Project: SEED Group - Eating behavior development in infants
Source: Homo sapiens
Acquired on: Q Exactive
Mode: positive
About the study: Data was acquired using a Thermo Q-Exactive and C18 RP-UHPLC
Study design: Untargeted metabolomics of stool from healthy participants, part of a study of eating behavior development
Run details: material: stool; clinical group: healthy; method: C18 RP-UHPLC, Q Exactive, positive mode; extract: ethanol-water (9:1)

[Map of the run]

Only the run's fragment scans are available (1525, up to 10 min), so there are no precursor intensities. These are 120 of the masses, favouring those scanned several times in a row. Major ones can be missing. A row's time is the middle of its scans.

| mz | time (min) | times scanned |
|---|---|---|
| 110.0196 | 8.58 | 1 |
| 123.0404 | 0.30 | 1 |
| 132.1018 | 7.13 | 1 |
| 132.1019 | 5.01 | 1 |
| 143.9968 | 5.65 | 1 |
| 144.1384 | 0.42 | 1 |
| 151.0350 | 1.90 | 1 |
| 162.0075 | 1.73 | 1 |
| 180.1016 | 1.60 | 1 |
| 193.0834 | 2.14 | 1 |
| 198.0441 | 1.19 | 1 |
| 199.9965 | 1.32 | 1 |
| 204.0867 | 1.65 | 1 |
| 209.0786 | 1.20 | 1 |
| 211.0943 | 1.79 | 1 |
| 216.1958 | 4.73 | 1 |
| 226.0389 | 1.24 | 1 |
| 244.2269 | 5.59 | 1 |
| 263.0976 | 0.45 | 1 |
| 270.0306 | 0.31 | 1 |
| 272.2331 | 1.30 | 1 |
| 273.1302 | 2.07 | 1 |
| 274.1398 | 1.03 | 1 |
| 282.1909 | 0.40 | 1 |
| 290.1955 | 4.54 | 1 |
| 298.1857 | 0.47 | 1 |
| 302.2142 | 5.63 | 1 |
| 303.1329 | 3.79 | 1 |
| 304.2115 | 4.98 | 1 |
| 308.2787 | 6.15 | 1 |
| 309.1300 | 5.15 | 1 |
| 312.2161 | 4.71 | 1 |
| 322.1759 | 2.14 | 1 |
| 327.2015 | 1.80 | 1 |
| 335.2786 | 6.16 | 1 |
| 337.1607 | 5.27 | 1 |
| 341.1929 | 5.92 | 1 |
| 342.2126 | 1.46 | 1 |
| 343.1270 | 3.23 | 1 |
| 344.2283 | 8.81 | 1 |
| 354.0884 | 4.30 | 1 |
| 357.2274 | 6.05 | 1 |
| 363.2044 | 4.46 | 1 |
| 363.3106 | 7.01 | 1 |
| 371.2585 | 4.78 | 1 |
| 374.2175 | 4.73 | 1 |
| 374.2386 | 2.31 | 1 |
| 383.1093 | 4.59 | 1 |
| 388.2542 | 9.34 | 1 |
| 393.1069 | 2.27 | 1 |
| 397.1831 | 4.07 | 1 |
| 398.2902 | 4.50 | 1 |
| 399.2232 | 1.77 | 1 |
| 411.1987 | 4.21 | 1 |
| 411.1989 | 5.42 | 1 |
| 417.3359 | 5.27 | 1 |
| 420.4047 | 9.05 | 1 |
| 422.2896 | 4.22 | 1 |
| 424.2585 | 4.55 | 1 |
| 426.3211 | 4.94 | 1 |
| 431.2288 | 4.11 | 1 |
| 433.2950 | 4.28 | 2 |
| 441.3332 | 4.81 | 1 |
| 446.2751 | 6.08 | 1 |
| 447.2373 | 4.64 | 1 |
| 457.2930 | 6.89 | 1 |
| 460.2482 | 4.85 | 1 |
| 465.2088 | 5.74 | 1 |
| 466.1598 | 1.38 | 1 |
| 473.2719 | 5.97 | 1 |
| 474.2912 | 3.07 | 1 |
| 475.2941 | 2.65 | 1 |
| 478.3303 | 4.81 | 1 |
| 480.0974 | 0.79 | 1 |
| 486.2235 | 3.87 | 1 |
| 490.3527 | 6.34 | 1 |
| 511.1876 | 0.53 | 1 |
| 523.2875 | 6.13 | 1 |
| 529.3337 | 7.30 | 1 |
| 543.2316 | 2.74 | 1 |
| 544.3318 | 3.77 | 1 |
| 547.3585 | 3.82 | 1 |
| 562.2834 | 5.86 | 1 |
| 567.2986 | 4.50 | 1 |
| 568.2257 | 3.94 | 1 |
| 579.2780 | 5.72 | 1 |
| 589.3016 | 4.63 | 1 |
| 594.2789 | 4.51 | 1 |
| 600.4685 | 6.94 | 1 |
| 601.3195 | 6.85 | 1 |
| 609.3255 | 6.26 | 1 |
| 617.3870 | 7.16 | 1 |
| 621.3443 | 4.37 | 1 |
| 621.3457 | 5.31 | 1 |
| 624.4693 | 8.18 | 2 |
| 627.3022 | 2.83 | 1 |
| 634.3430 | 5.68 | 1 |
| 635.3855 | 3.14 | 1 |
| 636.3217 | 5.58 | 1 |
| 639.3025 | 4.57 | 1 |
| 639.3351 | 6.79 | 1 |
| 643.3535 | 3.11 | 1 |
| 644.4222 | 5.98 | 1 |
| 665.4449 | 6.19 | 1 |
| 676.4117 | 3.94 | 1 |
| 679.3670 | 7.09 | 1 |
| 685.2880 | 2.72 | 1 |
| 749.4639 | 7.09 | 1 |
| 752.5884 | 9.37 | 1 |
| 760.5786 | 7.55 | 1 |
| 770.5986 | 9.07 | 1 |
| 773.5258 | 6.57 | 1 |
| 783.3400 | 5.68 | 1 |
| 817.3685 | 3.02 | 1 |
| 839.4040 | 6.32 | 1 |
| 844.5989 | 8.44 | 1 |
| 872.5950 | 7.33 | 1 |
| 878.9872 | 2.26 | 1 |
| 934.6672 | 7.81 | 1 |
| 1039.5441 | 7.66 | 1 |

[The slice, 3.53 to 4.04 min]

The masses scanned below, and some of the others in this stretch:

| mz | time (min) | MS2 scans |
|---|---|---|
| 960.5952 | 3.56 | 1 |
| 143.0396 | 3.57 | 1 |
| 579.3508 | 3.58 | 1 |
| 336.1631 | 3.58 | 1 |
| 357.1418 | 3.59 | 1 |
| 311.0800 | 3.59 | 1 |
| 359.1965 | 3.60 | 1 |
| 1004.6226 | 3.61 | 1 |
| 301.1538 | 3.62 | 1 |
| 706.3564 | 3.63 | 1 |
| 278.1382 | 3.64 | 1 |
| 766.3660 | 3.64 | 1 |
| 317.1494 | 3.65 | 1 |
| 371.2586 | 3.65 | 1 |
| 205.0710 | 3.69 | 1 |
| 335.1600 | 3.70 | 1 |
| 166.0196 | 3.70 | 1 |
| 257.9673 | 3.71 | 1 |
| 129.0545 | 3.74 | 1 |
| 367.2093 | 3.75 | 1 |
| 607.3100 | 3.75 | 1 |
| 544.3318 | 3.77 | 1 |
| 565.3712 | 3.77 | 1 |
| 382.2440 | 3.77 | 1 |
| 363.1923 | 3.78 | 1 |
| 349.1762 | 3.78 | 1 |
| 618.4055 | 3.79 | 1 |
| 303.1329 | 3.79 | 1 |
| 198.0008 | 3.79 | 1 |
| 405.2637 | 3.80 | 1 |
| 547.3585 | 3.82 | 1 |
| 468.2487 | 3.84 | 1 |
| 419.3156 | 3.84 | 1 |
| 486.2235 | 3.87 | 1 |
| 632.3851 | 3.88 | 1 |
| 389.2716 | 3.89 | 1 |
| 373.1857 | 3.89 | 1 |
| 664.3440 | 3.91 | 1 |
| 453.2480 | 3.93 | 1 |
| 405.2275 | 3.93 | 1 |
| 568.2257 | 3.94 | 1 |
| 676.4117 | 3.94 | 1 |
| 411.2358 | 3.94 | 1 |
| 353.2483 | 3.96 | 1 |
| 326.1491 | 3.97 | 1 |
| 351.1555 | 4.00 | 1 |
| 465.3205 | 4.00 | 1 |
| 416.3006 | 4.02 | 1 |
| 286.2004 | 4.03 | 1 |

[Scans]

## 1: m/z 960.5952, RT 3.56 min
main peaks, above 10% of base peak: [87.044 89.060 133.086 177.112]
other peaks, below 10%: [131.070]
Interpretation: [M+NH4]+ of C42H86O22, probably OCCOCCOCCOCCOCCOCCOCCOCCOCCOCCOCCOCCOCCOCCOCCOCCOCCOCCOCCOCCOCCO. Likely class: Organooxygen compounds.
Peak formulas, by exact mass: 177.112 = C8H17O4+ from *CCOCCOCCOCCO | 131.070 = C6H11O3+ | 89.060 = C4H9O2+ from *CCOCCO | 87.044 = C4H7O2+
Structure candidates for C42H86O22 [M+NH4]+, most likely first: OCCOCCOCCOCCOCCOCCOCCOCCOCCOCCOCCOCCOCCOCCOCCOCCOCCOCCOCCOCCOCCO, p=0.77 | not listed, p=0.23

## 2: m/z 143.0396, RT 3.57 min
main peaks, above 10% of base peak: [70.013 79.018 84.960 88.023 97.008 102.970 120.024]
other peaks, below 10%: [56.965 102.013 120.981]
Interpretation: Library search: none. No formula scored well.

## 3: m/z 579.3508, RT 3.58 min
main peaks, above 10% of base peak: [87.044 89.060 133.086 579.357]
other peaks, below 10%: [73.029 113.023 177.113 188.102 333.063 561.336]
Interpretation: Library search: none. Formula candidates: C32H51O9+, score 0.10. Fragments with one fitting formula: 113.023 C5H5O3+, 89.060 C4H9O2+, 87.044 C4H7O2+, 73.029 C3H5O2+. Possible markers: 89.060 (polyethylene glycol unit).

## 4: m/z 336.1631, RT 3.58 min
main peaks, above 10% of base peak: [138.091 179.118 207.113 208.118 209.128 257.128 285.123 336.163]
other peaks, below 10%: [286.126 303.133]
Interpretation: Ion C17H23N2O5+, likely [M+H]+ of C17H22N2O5; structure open. The selected precursor is its M+1 isotope peak.

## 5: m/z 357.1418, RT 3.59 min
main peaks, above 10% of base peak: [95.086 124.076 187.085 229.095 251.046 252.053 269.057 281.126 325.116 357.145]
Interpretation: Ion C17H22N2NaO5+, likely [M+Na]+ of C17H22N2O5; structure open. A better scan would help confirm this.
Peak formulas, by exact mass: 357.145 = precursor | 325.116 = C16H18N2NaO4+ loss of CH4O | 281.126 = C15H18N2NaO2+ loss of C2H4O3 | 229.095 = C11H14N2NaO2+ loss of C6H8O3 | 187.085 = C9H12N2NaO+ loss of C8H10O4 | 124.076 = C7H10NO+ | 95.086 = C7H11+

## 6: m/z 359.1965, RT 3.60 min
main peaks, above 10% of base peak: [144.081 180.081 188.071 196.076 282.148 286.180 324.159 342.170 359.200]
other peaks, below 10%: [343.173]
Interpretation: Ion C20H27N2O4+, likely [M+H]+ of C20H26N2O4; structure open.
Peak formulas, by exact mass: 359.200 = precursor | 342.170 = C20H24NO4+ loss of NH3 | 324.159 = C20H22NO3+ loss of H2O + NH3 | 286.180 = C18H24NO2+ loss of C2H3NO2 | 282.148 = C18H20NO2+ loss of C2H7NO2 | 196.076 = C13H10NO+ loss of C7H17NO3 | 188.071 = C11H10NO2+ loss of C9H17NO2 | 180.081 = C13H10N+ loss of C7H17NO4 | 144.081 = C10H10N+
Structure candidates for C20H26N2O4 [M+H]+, most likely first: O=C(O)CCCCCCCC1NC(C(=O)O)Cc2c1[nH]c1ccccc21 (in silico), p=0.17 | not listed, p=0.83

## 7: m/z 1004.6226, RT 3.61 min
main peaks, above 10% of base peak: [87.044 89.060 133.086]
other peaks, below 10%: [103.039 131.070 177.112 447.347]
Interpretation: [M+NH4]+ of C44H90O23, probably OCCOCCOCCOCCOCCOCCOCCOCCOCCOCCOCCOCCOCCOCCOCCOCCOCCOCCOCCOCCOCCOCCO. Likely class: Organooxygen compounds.
Peak formulas, by exact mass: 447.347 = C28H47O4+ | 177.112 = C8H17O4+ from *CCOCCOCCOCCO | 131.070 = C6H11O3+ | 103.039 = C4H7O3+ | 89.060 = C4H9O2+ from *CCOCCO | 87.044 = C4H7O2+
Structure candidates for C44H90O23 [M+NH4]+, most likely first: OCCOCCOCCOCCOCCOCCOCCOCCOCCOCCOCCOCCOCCOCCOCCOCCOCCOCCOCCOCCOCCOCCO, p=0.74 | not listed, p=0.26

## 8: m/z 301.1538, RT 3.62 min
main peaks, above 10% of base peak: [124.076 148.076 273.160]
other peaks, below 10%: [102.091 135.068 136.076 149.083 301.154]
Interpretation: Ion formula C17H21N2O3+; adduct and structure open.
Peak formulas, by exact mass: 301.154 = precursor | 273.160 = C16H21N2O2+ loss of CO | 148.076 = C9H10NO+ loss of C8H11NO2 | 136.076 = C8H10NO+ loss of C9H11NO2 | 124.076 = C7H10NO+ loss of C10H11NO2 | 102.091 = C5H12NO+ loss of C12H9NO2

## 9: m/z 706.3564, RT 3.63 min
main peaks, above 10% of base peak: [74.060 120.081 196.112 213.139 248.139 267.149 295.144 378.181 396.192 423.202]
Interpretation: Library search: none. No formula scored well. Fragments with one fitting formula: 120.081 C8H10N+, 74.060 C3H8NO+. Possible markers: 120.081 (phenylalanine immonium).

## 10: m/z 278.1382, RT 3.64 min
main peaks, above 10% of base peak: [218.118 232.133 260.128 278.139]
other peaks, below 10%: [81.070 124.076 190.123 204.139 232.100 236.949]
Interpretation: Ion C15H20NO4+, likely [M+H]+ of C15H19NO4; structure open.
Peak formulas, by exact mass: 278.139 = precursor | 260.128 = C15H18NO3+ loss of H2O | 232.133 = C14H18NO2+ loss of CH2O2 | 218.118 = C13H16NO2+ loss of C2H4O2 | 204.139 = C13H18NO+ loss of C2H2O3 | 190.123 = C12H16NO+ loss of C3H4O3 | 124.076 = C7H10NO+ loss of C8H10O3 | 81.070 = C6H9+ loss of C9H11NO4

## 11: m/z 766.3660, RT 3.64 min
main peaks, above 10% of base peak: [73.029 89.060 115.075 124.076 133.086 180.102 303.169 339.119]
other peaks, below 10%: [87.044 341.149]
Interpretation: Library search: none. No formula scored well. Fragments with one fitting formula: 124.076 C7H10NO+, 115.075 C6H11O2+, 89.060 C4H9O2+, 87.044 C4H7O2+, 73.029 C3H5O2+. Possible markers: 89.060 (polyethylene glycol unit).

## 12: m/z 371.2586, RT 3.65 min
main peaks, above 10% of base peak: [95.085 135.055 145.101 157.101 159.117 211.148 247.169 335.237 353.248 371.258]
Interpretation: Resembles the [M+H-2H2O]+ spectrum of 3a,4b,7a-trihydroxy-5b-cholanoic acid (CC(CCC(=O)O)C1CCC2C3C(O)CC4C(O)C(O)CCC4(C)C3CCC12C, m/z 373.2737); the precursor differs by -H2. Ion formula C24H35O3+. The scaffold is a hypothesis.
Peak formulas, by exact mass: 371.258 = precursor | 353.248 = C24H33O2+ loss of H2O | 335.237 = C24H31O+ loss of 2 H2O | 247.169 = C16H23O2+ loss of C8H12O | 211.148 = C16H19+ loss of C8H16O3 | 159.117 = C12H15+ | 157.101 = C12H13+ | 145.101 = C11H13+ | 95.085 = C7H11+

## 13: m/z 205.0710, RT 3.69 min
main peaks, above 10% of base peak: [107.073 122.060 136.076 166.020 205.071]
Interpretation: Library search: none. No formula scored well. Fragments with one fitting formula: 136.076 C8H10NO+, 122.060 C7H8NO+. Possible markers: 136.076 (tyrosine immonium).

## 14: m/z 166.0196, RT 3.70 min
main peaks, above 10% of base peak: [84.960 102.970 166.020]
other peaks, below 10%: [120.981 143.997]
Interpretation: Likely inorganic or metal-containing ion.

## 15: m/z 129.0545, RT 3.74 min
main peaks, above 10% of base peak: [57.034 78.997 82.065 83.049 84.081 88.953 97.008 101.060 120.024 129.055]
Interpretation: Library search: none. No formula scored well. Losses from the precursor: CO to 101.060, CH2O2 to 83.049. Fragments with one fitting formula: 101.060 C5H9O2+, 83.049 C5H7O+, 57.034 C3H5O+.

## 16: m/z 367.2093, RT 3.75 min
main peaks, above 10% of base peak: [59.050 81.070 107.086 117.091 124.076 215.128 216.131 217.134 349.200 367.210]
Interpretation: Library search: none. No formula scored well. Losses from the precursor: H2O to 349.200. Fragments with one fitting formula: 124.076 C7H10NO+, 117.091 C6H13O2+, 107.086 C8H11+, 81.070 C6H9+, 59.050 C3H7O+.

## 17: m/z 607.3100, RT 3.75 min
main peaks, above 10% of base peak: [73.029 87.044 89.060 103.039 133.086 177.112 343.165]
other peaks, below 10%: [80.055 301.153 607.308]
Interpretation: Ion formula probably C33H43N4O7+.
Peak formulas, by exact mass: 607.308 = precursor | 343.165 = C19H23N2O4+ | 103.039 = C4H7O3+ | 87.044 = C4H7O2+ | 73.029 = C3H5O2+

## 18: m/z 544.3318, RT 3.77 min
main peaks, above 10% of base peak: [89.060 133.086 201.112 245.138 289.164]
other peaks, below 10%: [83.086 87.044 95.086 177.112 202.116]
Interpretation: [M+NH4]+ of C24H46O12; best candidate, uncertain: O=C(CCCCCCC(=O)OCCOCCOCCOCCO)OCCOCCOCCOCCO. Likely class: Fatty Acyls.
Peak formulas, by exact mass: 289.164 = C14H25O6+ | 245.138 = C12H21O5+ | 201.112 = C10H17O4+ | 177.112 = C8H17O4+ | 95.086 = C7H11+ | 89.060 = C4H9O2+ | 87.044 = C4H7O2+ | 83.086 = C6H11+
Structure candidates for C24H46O12 [M+NH4]+, most likely first: O=C(CCCCCCC(=O)OCCOCCOCCOCCO)OCCOCCOCCOCCO, p=0.60 | not listed, p=0.40

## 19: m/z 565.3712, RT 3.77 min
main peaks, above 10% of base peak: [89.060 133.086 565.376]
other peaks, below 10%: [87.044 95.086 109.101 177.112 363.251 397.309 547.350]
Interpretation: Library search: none. Formula candidates: C30H54NaO8+, score 0.20. Fragments with one fitting formula: 109.101 C8H13+, 95.086 C7H11+, 89.060 C4H9O2+, 87.044 C4H7O2+. Possible markers: 89.060 (polyethylene glycol unit).

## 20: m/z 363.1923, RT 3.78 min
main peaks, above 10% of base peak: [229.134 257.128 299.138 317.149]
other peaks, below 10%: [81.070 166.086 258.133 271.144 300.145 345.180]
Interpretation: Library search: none. Formula candidates: C19H27N2O5+, score 0.46. Fragments with one fitting formula: 81.070 C6H9+.

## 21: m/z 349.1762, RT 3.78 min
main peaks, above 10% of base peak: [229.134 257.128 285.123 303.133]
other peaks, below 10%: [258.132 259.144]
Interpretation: Ion C18H25N2O5+, likely [M+H]+ of C18H24N2O5; structure open.
Peak formulas, by exact mass: 303.133 = C16H19N2O4+ loss of C2H6O | 285.123 = C16H17N2O3+ | 259.144 = C15H19N2O2+ loss of C3H6O3 | 257.128 = C15H17N2O2+ loss of C3H8O3 | 229.134 = C14H17N2O+ loss of C4H8O4

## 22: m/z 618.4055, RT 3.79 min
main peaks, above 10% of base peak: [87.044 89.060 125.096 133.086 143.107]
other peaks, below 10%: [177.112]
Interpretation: [M+NH4]+ of C28H56O13, probably CCCCCC(=O)OCCOCCOCCOCCOCCOCCOCCOCCOCCOCCOCCO.
Peak formulas, by exact mass: 177.112 = C8H17O4+ from *CCOCCOCCOCCO | 143.107 = C8H15O2+ from *CCOC(=O)CCCCC | 125.096 = C8H13O+ | 89.060 = C4H9O2+ from *CCOCCO | 87.044 = C4H7O2+
Structure candidates for C28H56O13 [M+NH4]+, most likely first: CCCCCC(=O)OCCOCCOCCOCCOCCOCCOCCOCCOCCOCCOCCO, p=0.70 | CCC(C)(C)C(=O)OCCOCCOCCOCCOCCOCCOCCOCCOCCOCCOCCO, p=0.03 | not listed, p=0.27

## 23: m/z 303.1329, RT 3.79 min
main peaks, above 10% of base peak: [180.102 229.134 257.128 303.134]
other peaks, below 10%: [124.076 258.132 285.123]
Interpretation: Ion C16H19N2O4+, likely [M+H]+ of C16H18N2O4; structure open.
Peak formulas, by exact mass: 303.134 = precursor | 285.123 = C16H17N2O3+ loss of H2O | 257.128 = C15H17N2O2+ loss of CH2O2 | 229.134 = C14H17N2O+ loss of C2H2O3 | 180.102 = C10H14NO2+ loss of C6H5NO2 | 124.076 = C7H10NO+ loss of C9H9NO3
Structure candidates for C16H18N2O4 [M+H]+, most likely first: C=CC1=C(C)C(=CC2=C(C)C(CCC(=O)O)C(=O)N2)NC1=O, p=0.17 | not listed, p=0.83

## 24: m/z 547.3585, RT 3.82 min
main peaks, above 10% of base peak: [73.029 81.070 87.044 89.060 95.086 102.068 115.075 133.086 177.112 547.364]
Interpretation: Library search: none. Formula candidates: C27H51N2O9+, score 0.51. Assuming C27H51N2O9+: assigned product ions: 177.112 C8H17O4+, 115.075 C6H11O2+, 95.086 C7H11+, 89.060 C4H9O2+, 87.044 C4H7O2+, 81.070 C6H9+, 73.029 C3H5O2+.

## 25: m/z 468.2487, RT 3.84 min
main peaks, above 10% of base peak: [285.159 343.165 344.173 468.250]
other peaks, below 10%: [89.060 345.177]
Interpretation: Ion formula probably C26H34N3O5+. A better scan would help confirm this.
Peak formulas, by exact mass: 468.250 = precursor | 344.173 = C19H24N2O4+• | 343.165 = C19H23N2O4+ loss of C7H11NO | 285.159 = C17H21N2O2+ loss of C9H13NO3

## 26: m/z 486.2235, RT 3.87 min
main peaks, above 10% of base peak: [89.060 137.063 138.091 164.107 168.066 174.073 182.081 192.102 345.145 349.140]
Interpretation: Ion C25H32N3O7+, likely [M+H]+ of C25H31N3O7; structure open. A better scan would help confirm this.
Peak formulas, by exact mass: 349.140 = C17H21N2O6+ loss of C8H11NO | 345.145 = C18H21N2O5+ loss of C7H11NO2 | 192.102 = C11H14NO2+ | 182.081 = C9H12NO3+ | 168.066 = C8H10NO3+ | 164.107 = C10H14NO+ | 138.091 = C8H12NO+

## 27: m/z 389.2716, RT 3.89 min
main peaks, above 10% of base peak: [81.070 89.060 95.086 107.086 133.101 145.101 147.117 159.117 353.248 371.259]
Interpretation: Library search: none. No formula scored well. Fragments with one fitting formula: 159.117 C12H15+, 147.117 C11H15+, 145.101 C11H13+, 107.086 C8H11+, 95.086 C7H11+, 89.060 C4H9O2+, 81.070 C6H9+. Possible markers: 89.060 (polyethylene glycol unit).

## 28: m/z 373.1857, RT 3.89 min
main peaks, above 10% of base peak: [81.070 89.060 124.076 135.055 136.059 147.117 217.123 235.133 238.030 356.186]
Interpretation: Ion formula C18H29O8+; adduct and structure open. A better scan would help confirm this.
Peak formulas, by exact mass: 235.133 = C14H19O3+ loss of C4H10O5 | 147.117 = C11H15+ | 89.060 = C4H9O2+ | 81.070 = C6H9+

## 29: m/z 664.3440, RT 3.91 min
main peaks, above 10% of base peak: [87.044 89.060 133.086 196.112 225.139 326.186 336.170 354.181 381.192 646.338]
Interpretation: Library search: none. No formula scored well. Fragments with one fitting formula: 89.060 C4H9O2+, 87.044 C4H7O2+. Possible markers: 89.060 (polyethylene glycol unit).

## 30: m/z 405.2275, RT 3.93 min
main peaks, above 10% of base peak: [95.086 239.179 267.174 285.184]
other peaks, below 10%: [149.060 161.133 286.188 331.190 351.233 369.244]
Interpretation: Ion C23H33O6+, likely [M+H]+ of C23H32O6; structure open.
Peak formulas, by exact mass: 331.190 = C20H27O4+ loss of C3H6O2 | 285.184 = C19H25O2+ loss of C4H8O4 | 267.174 = C19H23O+ loss of C4H10O5 | 239.179 = C18H23+ loss of C5H10O6 | 161.133 = C12H17+ | 149.060 = C9H9O2+ | 95.086 = C7H11+

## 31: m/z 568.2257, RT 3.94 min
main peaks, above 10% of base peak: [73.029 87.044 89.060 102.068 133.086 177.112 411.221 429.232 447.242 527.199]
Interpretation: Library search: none. No formula scored well. Fragments with one fitting formula: 89.060 C4H9O2+, 87.044 C4H7O2+, 73.029 C3H5O2+. Possible markers: 89.060 (polyethylene glycol unit).

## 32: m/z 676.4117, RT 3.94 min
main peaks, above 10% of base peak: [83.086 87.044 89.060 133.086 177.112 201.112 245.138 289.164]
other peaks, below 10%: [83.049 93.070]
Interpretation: Ion C30H62NO15+, likely [M+NH4]+ of C30H58O15; structure open.
Peak formulas, by exact mass: 289.164 = C14H25O6+ | 245.138 = C12H21O5+ | 201.112 = C10H17O4+ | 177.112 = C8H17O4+ | 93.070 = C7H9+ | 89.060 = C4H9O2+ | 87.044 = C4H7O2+ | 83.086 = C6H11+ | 83.049 = C5H7O+
Structure candidates for C30H58O15 [M+NH4]+, most likely first: O=C(O)CCCCCCC(=O)OCCOCCOCCOCCOCCOCCOCCOCCOCCOCCOCCO (in silico), p=0.07 | O=C(CCCCCCC(=O)OCCOCCOCCOCCOCCOCCO)OCCOCCOCCOCCOCCO (in silico), p=0.04 | not listed, p=0.89

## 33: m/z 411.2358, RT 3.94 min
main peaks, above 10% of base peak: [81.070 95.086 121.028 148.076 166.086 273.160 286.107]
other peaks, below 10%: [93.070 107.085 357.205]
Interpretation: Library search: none. No formula scored well. Fragments with one fitting formula: 107.085 C8H11+, 95.086 C7H11+, 93.070 C7H9+, 81.070 C6H9+.

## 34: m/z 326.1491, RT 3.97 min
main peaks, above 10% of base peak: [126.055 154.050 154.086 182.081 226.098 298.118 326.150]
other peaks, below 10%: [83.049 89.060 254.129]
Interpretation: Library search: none. Formula candidates: C18H20N3O3+, score 0.22. Losses from the precursor: C2H4 to 298.118. Fragments with one fitting formula: 154.086 C8H12NO2+, 154.050 C7H8NO3+, 126.055 C6H8NO2+, 89.060 C4H9O2+, 83.049 C5H7O+. Possible markers: 89.060 (polyethylene glycol unit).

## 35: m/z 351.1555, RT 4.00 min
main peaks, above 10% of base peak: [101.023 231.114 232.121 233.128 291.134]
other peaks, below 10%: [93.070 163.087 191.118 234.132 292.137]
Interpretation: Ion formula probably C20H24NaO4+. Another ion of the same compound would help confirm this.

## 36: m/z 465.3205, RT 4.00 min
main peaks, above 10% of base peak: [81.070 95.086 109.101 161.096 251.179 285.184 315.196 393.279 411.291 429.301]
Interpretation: Ion C27H45O6+, likely [M+H]+ of C27H44O6; structure open. Likely class: Steroids and steroid derivatives.
Peak formulas, by exact mass: 429.301 = C27H41O4+ loss of 2 H2O | 411.291 = C27H39O3+ loss of 3 H2O | 393.279 = C27H37O2+ | 251.179 = C19H23+ | 161.096 = C11H13O+ | 109.101 = C8H13+ | 95.086 = C7H11+ | 81.070 = C6H9+

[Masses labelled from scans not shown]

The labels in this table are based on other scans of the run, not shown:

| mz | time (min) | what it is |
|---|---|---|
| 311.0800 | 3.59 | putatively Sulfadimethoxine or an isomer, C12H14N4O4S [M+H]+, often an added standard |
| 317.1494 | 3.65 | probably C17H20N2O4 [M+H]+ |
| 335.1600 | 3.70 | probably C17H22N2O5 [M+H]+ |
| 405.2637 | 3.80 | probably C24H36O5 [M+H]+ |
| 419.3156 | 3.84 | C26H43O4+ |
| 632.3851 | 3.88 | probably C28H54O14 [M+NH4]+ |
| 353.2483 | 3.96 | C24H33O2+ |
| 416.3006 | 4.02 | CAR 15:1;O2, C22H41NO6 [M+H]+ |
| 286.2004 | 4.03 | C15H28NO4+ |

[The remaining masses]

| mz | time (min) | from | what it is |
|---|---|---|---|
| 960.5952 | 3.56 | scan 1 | likely OCCOCCOCCOCCOCCOCCOCCOCCOCCOCCOCCOCCOCCOCCOCCOCCOCCOCCOCCOCCOCCO, C42H86O22 [M+NH4]+, usually a lab contaminant |
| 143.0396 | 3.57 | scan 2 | unassigned |
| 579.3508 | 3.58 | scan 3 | unassigned |
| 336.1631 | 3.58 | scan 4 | perhaps an isotope peak of C17H23N2O5+ |
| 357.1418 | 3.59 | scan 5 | probably C17H22N2O5 [M+Na]+ |
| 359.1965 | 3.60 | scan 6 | probably C20H26N2O4 [M+H]+ |
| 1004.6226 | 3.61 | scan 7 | likely OCCOCCOCCOCCOCCOCCOCCOCCOCCOCCOCCOCCOCCOCCOCCOCCOCCOCCOCCOCCOCCOCCO, C44H90O23 [M+NH4]+, usually a lab contaminant |
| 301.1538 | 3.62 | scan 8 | C17H21N2O3+ |
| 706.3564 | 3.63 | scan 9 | unassigned |
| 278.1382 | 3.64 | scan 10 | probably C15H19NO4 [M+H]+ |
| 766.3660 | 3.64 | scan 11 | unassigned |
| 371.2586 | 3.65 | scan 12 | C24H35O3+ |
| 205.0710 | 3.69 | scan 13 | unassigned |
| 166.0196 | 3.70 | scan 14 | probably an inorganic or metal-containing ion |
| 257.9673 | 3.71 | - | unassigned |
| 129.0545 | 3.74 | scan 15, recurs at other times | unassigned (perhaps background, or a peak's tail) |
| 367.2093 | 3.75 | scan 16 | unassigned |
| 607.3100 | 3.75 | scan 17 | tentatively C33H43N4O7+ |
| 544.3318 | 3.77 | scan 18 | tentatively O=C(CCCCCCC(=O)OCCOCCOCCOCCO)OCCOCCOCCOCCO, C24H46O12 [M+NH4]+, usually a lab contaminant |
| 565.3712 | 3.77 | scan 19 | unassigned |
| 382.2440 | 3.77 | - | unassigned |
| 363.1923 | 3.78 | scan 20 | unassigned |
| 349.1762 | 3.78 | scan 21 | probably C18H24N2O5 [M+H]+ |
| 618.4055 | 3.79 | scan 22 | likely CCCCCC(=O)OCCOCCOCCOCCOCCOCCOCCOCCOCCOCCOCCO, C28H56O13 [M+NH4]+, usually a lab contaminant |
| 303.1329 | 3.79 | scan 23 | probably C16H18N2O4 [M+H]+ |
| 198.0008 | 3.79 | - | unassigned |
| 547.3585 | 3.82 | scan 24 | unassigned |
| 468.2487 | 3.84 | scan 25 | tentatively C26H34N3O5+ |
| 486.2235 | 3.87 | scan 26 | probably C25H31N3O7 [M+H]+ |
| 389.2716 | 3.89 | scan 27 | unassigned |
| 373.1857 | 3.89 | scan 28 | probably C18H29O8+ |
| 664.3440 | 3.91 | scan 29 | unassigned |
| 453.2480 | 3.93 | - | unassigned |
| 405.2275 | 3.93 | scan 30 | probably C23H32O6 [M+H]+ |
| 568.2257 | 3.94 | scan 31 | unassigned |
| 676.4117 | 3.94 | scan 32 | probably C30H58O15 [M+NH4]+ |
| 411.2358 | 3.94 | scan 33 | unassigned |
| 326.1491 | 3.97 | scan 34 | unassigned |
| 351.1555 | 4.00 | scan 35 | tentatively C20H24NaO4+ |
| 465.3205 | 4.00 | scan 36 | probably C27H44O6 [M+H]+ |